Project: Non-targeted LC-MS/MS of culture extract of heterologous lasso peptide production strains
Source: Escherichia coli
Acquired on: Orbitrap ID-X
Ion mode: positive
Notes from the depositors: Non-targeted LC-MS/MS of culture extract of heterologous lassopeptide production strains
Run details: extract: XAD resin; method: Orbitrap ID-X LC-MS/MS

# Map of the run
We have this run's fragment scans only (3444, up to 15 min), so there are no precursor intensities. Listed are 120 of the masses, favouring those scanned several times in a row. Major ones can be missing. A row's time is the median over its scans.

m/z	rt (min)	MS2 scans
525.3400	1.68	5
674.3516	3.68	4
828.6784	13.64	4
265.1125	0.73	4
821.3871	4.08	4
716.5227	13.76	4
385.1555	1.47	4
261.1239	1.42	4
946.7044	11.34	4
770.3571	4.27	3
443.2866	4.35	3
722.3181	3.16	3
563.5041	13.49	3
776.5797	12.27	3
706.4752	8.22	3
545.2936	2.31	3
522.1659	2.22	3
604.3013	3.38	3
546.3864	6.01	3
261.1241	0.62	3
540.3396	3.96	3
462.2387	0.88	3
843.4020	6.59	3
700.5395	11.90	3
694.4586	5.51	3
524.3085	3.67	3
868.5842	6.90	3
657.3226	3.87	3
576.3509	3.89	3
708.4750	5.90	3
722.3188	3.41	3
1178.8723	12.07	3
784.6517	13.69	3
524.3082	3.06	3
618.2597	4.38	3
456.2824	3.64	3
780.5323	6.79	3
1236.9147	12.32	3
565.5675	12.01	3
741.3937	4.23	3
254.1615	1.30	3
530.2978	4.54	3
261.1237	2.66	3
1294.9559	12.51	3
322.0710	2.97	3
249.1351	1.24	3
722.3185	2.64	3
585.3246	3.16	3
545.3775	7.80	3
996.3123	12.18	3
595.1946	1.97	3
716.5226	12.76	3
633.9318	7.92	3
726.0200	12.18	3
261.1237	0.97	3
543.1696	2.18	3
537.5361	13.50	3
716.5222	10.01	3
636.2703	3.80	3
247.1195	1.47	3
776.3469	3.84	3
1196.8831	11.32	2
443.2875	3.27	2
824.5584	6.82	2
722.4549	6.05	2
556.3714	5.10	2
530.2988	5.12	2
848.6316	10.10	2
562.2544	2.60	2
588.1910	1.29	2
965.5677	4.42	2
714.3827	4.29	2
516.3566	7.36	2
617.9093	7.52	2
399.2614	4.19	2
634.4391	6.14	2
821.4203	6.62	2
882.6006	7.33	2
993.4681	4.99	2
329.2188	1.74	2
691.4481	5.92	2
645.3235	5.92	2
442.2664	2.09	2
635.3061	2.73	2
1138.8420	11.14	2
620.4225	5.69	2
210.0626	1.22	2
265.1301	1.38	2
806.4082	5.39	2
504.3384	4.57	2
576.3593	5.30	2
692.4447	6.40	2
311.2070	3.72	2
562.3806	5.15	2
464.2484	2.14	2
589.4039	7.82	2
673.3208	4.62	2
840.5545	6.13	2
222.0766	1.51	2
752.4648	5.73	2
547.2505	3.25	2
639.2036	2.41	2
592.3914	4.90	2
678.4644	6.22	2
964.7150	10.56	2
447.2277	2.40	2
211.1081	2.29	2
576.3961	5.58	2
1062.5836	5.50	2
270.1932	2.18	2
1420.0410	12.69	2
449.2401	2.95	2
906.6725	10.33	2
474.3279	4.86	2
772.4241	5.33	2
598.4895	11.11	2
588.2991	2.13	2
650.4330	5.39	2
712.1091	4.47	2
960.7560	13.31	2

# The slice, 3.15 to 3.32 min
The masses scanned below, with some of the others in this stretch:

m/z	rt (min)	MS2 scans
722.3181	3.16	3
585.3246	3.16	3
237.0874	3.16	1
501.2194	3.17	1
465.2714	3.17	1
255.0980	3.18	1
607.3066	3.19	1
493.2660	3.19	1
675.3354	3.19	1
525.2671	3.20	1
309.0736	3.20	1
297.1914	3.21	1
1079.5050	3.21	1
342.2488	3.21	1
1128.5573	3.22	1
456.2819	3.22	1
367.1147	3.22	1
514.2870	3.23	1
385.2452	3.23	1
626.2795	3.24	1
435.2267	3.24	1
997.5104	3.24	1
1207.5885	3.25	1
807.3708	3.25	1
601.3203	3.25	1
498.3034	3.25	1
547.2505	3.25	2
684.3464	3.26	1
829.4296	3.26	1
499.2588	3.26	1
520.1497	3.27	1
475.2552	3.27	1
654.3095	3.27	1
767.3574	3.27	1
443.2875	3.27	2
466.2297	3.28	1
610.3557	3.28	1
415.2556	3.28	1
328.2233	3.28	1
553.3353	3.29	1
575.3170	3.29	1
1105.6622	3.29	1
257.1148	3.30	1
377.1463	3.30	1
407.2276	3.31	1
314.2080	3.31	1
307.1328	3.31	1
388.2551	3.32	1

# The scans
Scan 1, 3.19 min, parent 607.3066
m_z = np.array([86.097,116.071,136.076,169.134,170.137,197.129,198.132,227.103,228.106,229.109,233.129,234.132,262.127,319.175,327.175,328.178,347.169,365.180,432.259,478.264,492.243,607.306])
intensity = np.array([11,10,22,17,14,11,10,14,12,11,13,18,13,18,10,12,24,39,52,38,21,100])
Neutral losses: C5H7NO3 to 478.264. C26H44N6NaO9+; most likely C26H44N6O9 as [M+Na]+. No structure assigned. A better scan would help confirm this. Confidence 0.89.

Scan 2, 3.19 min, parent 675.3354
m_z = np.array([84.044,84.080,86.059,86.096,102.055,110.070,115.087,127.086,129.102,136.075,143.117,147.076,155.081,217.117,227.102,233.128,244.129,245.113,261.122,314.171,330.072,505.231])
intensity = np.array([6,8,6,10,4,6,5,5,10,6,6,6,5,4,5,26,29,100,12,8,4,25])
C32H47N6O10+; most likely C32H46N6O10 as [M+H]+. No structure assigned. Confidence 0.89.

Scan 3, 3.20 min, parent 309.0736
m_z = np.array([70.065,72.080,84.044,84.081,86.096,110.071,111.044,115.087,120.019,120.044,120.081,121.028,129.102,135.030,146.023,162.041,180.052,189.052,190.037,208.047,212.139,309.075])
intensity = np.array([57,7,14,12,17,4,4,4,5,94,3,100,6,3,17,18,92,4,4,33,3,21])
By mass alone: 162.041 C6H4N5O+, 86.096 C5H12N+, 84.081 C5H10N+, 84.044 C4H6NO+, 70.065 C4H8N+. Ranked ion formulas (unconfirmed): C14H17N2O2S2+, score 0.34.

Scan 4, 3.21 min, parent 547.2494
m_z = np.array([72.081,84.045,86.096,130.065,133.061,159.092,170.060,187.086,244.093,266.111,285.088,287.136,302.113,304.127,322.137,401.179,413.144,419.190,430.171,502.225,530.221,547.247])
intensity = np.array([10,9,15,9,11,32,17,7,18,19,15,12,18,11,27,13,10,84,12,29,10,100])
Neutral losses: NH3 to 530.221, CH3NO to 502.225. By mass alone: 159.092 C10H11N2+, 130.065 C9H8N+, 86.096 C5H12N+, 84.045 C4H6NO+, 72.081 C4H10N+. Ranked ion formulas (unconfirmed): C20H35N8O10+, score 0.88; C28H39N2O7S+, score 0.10. If right, neutral C20H34N8O10, [M+H]+.

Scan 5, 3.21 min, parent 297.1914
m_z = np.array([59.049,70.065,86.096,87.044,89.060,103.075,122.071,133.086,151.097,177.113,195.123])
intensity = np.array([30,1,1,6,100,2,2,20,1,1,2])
C13H29O7+; most likely C13H28O7 as [M+H]+. No structure assigned. Confidence 0.99. Likely class: Organooxygen compounds.
Possible structures for C13H28O7 [M+H]+ (probability): hexaethylene glycol monomethyl ether, COCCOCCOCCOCCOCCOCCO (0.19) | CC(CO)OCCOCCOCCOCCOCCO (in silico) (0.11) | OCCCOCCOCCOCCOCCOCCO (0.10) | CC(O)COCCOCCOCCOCCOCCO (0.09) | something else (0.51)

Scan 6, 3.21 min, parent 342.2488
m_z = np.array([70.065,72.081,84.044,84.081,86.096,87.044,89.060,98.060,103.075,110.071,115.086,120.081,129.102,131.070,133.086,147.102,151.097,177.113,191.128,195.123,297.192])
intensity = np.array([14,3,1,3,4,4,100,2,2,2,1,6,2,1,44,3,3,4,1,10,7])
C15H36NO7+; most likely C15H32O7 as [M+NH4]+. No structure assigned. A better scan would help confirm this. Confidence 0.73.
Possible structures for C15H32O7 [M+NH4]+ (probability): CC(C)OCCOCCOCCOCCOCCOCCO (0.10) | CCCOCCOCCOCCOCCOCCOCCO (0.03) | something else (0.87)

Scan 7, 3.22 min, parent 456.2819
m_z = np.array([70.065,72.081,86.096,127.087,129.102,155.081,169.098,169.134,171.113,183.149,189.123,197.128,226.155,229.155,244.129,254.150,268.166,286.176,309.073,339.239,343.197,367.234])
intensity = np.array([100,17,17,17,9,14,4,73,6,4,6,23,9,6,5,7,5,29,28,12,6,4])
C21H38N5O6+; most likely C21H37N5O6 as [M+H]+. No structure assigned. Confidence 0.99. Likely class: Polypeptides.

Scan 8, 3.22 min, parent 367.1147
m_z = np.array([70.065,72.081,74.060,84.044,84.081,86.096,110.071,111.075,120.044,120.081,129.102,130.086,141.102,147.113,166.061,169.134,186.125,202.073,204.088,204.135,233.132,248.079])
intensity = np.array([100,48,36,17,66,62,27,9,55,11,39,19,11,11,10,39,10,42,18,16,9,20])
Ion C16H19N2O8+; neutral C16H18N2O8, RDBE 9; structure open.

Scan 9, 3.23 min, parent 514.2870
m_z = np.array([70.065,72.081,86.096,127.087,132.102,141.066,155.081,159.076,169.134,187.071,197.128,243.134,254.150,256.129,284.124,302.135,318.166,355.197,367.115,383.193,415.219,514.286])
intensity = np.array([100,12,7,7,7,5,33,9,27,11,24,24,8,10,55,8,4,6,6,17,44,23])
C23H40N5O8+; most likely C23H39N5O8 as [M+H]+. No structure assigned. Confidence 0.98.
Possible structures for C23H39N5O8 [M+H]+ (probability): CC(C)CC(NC(=O)C(CCC(=O)O)NC(=O)CNC(=O)C1CCCN1C(=O)C(N)C(C)C)C(=O)O (in silico) (0.09) | CCC(C)C(NC(=O)C(CCC(=O)O)NC(=O)CNC(=O)C1CCCN1C(=O)C(N)C(C)C)C(=O)O (in silico) (0.04) | something else (0.87)

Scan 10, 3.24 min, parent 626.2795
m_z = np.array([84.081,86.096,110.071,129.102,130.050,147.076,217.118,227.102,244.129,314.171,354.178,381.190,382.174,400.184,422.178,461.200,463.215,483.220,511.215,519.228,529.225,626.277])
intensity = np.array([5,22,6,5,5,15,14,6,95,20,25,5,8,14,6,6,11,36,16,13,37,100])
Tentatively beta-casochemotide-1, CC(C)C(NC(=O)C1CCCN1C(=O)C(N)Cc1ccc(O)cc1)C(=O)NC(CCC(=O)O)C(=O)N1CCCC1C(=O)O or a related isomer (C29H41N5O9, [M+Na]+). A better scan would help confirm this. Confidence 0.60.

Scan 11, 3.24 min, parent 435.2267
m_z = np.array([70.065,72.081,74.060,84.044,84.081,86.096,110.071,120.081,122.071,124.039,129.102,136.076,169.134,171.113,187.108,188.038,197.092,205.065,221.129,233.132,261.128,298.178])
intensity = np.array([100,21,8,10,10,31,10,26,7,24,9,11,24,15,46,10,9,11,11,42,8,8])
Ion formula probably C18H35N4O6S+. Another ion of the same compound would help confirm this. Confidence 0.71.

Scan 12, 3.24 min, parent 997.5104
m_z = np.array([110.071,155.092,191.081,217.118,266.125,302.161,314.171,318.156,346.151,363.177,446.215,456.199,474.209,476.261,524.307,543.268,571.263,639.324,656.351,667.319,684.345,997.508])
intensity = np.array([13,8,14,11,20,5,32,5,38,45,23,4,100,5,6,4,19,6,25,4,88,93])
C46H69N12O13+; most likely C46H68N12O13 as [M+H]+. No structure assigned. Confidence 0.72.
Possible structures for C46H68N12O13 [M+H]+ (probability): CC(C)CC(NC(=O)C1CCCN1C(=O)C(CCC(N)=O)NC(=O)C(Cc1cnc[nH]1)NC(=O)C1CCCN1C(=O)C1CCC(=O)N1)C(=O)N1CCCC1C(=O)N1CCCC1C(=O)NC(C(=O)O)C(C)O (in silico) (0.08) | CCC(C)C(NC(=O)C1CCCN1C(=O)C(CCC(N)=O)NC(=O)C(Cc1cnc[nH]1)NC(=O)C1CCCN1C(=O)C1CCC(=O)N1)C(=O)N1CCCC1C(=O)N1CCCC1C(=O)NC(C(=O)O)C(C)O (in silico) (0.03) | something else (0.89)

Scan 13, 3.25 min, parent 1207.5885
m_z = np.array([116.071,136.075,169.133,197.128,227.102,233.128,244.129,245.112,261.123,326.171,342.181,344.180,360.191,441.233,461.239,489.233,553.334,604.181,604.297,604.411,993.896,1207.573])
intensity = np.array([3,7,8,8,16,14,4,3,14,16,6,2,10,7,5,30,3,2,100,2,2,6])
Elutes with scan 10, and together they fit one molecule, C29H41N5O9, as [M+Na]+ there and [2M+H]+ here. The ion is then C58H83N10O18+.

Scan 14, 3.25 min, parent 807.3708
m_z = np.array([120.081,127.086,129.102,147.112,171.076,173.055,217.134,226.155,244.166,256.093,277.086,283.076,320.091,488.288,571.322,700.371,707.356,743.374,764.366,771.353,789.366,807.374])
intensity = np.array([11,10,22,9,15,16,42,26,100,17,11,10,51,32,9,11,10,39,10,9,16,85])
Ion formula probably C35H52N9O13+. The selected precursor is its M+1 isotope peak. Confidence 0.55.

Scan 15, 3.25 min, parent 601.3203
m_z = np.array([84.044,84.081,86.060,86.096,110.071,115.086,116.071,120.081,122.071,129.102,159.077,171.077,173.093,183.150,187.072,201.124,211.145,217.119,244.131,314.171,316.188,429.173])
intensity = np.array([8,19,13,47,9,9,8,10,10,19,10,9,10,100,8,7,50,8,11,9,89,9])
C26H45N6O10+; most likely C26H44N6O10 as [M+H]+. No structure assigned. Confidence 0.97.

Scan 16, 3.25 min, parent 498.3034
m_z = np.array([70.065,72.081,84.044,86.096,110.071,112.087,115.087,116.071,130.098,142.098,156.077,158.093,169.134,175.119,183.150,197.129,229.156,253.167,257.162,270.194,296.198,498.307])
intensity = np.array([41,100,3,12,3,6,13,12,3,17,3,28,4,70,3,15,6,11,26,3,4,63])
By mass alone: 116.071 C5H10NO2+, 115.087 C5H11N2O+, 86.096 C5H12N+, 72.081 C4H10N+, 70.065 C4H8N+. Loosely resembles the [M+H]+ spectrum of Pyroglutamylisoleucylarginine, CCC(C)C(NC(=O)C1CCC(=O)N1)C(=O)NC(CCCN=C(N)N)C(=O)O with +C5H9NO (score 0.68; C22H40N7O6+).

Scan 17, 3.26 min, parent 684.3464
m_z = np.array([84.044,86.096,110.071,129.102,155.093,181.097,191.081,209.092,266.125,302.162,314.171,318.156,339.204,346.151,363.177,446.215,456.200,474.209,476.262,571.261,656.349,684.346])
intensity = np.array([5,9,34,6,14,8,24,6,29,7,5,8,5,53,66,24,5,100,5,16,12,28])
Neutral losses: CO to 656.349. Ion formula probably C32H46N9O8+. Confidence 0.64.

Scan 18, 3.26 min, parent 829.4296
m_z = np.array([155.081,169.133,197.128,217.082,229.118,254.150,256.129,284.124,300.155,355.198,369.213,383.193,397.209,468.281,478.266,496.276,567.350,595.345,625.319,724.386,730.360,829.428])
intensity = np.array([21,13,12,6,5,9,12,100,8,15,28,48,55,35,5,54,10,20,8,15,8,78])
Ion formula probably C36H61N8O14+. Confidence 0.64.

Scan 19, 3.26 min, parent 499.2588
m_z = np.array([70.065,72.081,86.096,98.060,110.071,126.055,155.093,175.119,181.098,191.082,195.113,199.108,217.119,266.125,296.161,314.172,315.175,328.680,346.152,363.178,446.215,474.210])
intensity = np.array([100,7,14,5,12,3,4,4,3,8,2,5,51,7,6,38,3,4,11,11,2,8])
By mass alone: 110.071 C5H8N3+, 86.096 C5H12N+, 72.081 C4H10N+, 70.065 C4H8N+.

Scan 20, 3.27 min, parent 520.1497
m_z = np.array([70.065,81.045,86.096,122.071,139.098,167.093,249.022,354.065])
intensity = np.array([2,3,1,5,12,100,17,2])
By mass alone: 139.098 C6H11N4+, 122.071 C6H8N3+.

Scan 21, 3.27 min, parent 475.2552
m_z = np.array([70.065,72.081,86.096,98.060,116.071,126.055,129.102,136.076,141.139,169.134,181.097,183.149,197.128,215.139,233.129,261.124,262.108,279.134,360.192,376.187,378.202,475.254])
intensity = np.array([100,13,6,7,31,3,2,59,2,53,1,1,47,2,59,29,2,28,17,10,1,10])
C24H35N4O6+; most likely C24H34N4O6 as [M+H]+. No structure assigned. Confidence 0.95. Likely class: Polypeptides.
Possible structures for C24H34N4O6 [M+H]+ (probability): CC(C)C(N)C(=O)N1CCCC1C(=O)NC(Cc1ccc(O)cc1)C(=O)N1CCCC1C(=O)O (in silico) (0.19) | something else (0.81)

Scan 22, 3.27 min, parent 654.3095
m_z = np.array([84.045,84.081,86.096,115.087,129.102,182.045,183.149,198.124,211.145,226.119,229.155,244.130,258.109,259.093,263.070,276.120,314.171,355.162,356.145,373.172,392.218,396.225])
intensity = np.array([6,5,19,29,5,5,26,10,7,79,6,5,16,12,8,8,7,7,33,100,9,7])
C28H44N7O11+; most likely C28H43N7O11 as [M+H]+. No structure assigned. Confidence 0.83. Likely class: Polypeptides.

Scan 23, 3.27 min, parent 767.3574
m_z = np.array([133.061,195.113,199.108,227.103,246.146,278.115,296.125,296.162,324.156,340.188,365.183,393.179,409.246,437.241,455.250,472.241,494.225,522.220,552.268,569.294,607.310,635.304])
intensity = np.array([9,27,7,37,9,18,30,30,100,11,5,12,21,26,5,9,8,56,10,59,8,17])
C33H51N8O13+; most likely C33H50N8O13 as [M+H]+. No structure assigned. Confidence 0.93.

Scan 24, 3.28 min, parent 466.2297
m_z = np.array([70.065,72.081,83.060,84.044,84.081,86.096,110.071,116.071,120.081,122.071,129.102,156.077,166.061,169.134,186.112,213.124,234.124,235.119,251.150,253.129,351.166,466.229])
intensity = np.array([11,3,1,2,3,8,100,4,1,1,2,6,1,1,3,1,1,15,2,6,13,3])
C21H32N5O7+; most likely C21H31N5O7 as [M+H]+. No structure assigned. Confidence 0.99.

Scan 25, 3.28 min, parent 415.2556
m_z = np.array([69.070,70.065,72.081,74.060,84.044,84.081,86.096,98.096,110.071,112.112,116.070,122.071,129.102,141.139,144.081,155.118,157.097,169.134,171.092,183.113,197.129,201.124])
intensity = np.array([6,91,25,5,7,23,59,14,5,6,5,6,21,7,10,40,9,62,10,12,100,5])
C19H35N4O6+; most likely C19H34N4O6 as [M+H]+. No structure assigned. Confidence 0.96.

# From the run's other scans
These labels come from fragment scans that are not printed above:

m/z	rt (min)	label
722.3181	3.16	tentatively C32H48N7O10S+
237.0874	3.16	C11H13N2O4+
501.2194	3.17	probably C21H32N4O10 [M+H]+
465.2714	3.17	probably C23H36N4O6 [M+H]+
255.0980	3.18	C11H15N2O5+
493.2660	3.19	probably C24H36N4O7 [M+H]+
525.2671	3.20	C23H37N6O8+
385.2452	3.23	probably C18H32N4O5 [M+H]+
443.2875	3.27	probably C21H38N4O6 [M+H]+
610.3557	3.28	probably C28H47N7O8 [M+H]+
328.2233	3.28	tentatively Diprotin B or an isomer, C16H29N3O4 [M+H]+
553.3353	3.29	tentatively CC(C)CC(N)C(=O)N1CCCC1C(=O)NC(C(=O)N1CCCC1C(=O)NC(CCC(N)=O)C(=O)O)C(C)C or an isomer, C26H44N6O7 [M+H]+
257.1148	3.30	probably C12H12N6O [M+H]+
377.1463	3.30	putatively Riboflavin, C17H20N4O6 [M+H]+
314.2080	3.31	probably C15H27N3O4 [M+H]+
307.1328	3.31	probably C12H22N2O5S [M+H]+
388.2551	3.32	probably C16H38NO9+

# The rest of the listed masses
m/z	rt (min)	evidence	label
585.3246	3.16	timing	probably [M+H]+ of the molecule that gives 607.3066 (C26H44N6O9)
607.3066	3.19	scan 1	probably C26H44N6O9 [M+Na]+
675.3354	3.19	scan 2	probably C32H46N6O10 [M+H]+
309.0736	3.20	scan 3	unlabelled
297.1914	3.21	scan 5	probably C13H28O7 [M+H]+
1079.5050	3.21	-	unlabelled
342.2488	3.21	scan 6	probably C15H32O7 [M+NH4]+
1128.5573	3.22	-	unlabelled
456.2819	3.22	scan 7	probably C21H37N5O6 [M+H]+
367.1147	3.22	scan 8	C16H19N2O8+
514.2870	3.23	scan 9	probably C23H39N5O8 [M+H]+
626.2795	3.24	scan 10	tentatively beta-casochemotide-1 or an isomer, C29H41N5O9 [M+Na]+
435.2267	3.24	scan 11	tentatively C18H35N4O6S+
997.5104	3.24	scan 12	probably C46H68N12O13 [M+H]+
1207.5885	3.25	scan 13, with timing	probably [2M+H]+ of the molecule that gives 626.2795 (tentatively beta-casochemotide-1 or an isomer)
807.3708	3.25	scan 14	perhaps an isotope peak of C35H52N9O13+
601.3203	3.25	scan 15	probably C26H44N6O10 [M+H]+
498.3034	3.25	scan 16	unlabelled
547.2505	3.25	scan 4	unlabelled
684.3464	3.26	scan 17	tentatively C32H46N9O8+
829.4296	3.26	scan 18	tentatively C36H61N8O14+
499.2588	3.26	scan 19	unlabelled
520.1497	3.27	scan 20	unlabelled
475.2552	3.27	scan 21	probably C24H34N4O6 [M+H]+
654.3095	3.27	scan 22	probably C28H43N7O11 [M+H]+
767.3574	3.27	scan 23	probably C33H50N8O13 [M+H]+
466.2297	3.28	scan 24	probably C21H31N5O7 [M+H]+
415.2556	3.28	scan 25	probably C19H34N4O6 [M+H]+
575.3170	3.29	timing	probably [M+Na]+ of the molecule that gives 553.3353 (C26H44N6O7)
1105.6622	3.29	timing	probably [2M+H]+ of the molecule that gives 553.3353 (C26H44N6O7)
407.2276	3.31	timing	probably [M+Na]+ of the molecule that gives 385.2452 (C18H32N4O5)

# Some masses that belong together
- At 3.19 min, 2 masses probably come from one molecule, C26H44N6O9: 607.3066 [M+Na]+ and 585.3246 [M+H]+.
- At 3.23 min, 2 masses probably come from one molecule, C18H32N4O5: 385.2452 [M+H]+ and 407.2276 [M+Na]+.
- At 3.24 min, 2 masses probably come from one molecule, tentatively beta-casochemotide-1 or an isomer (C29H41N5O9): 626.2795 [M+Na]+ and 1207.5885 [2M+H]+.
- At 3.29 min, 3 masses probably come from one molecule, tentatively CC(C)CC(N)C(=O)N1CCCC1C(=O)NC(C(=O)N1CCCC1C(=O)NC(CCC(N)=O)C(=O)O)C(C)C or an isomer (C26H44N6O7): 553.3353 [M+H]+, 575.3170 [M+Na]+ and 1105.6622 [2M+H]+.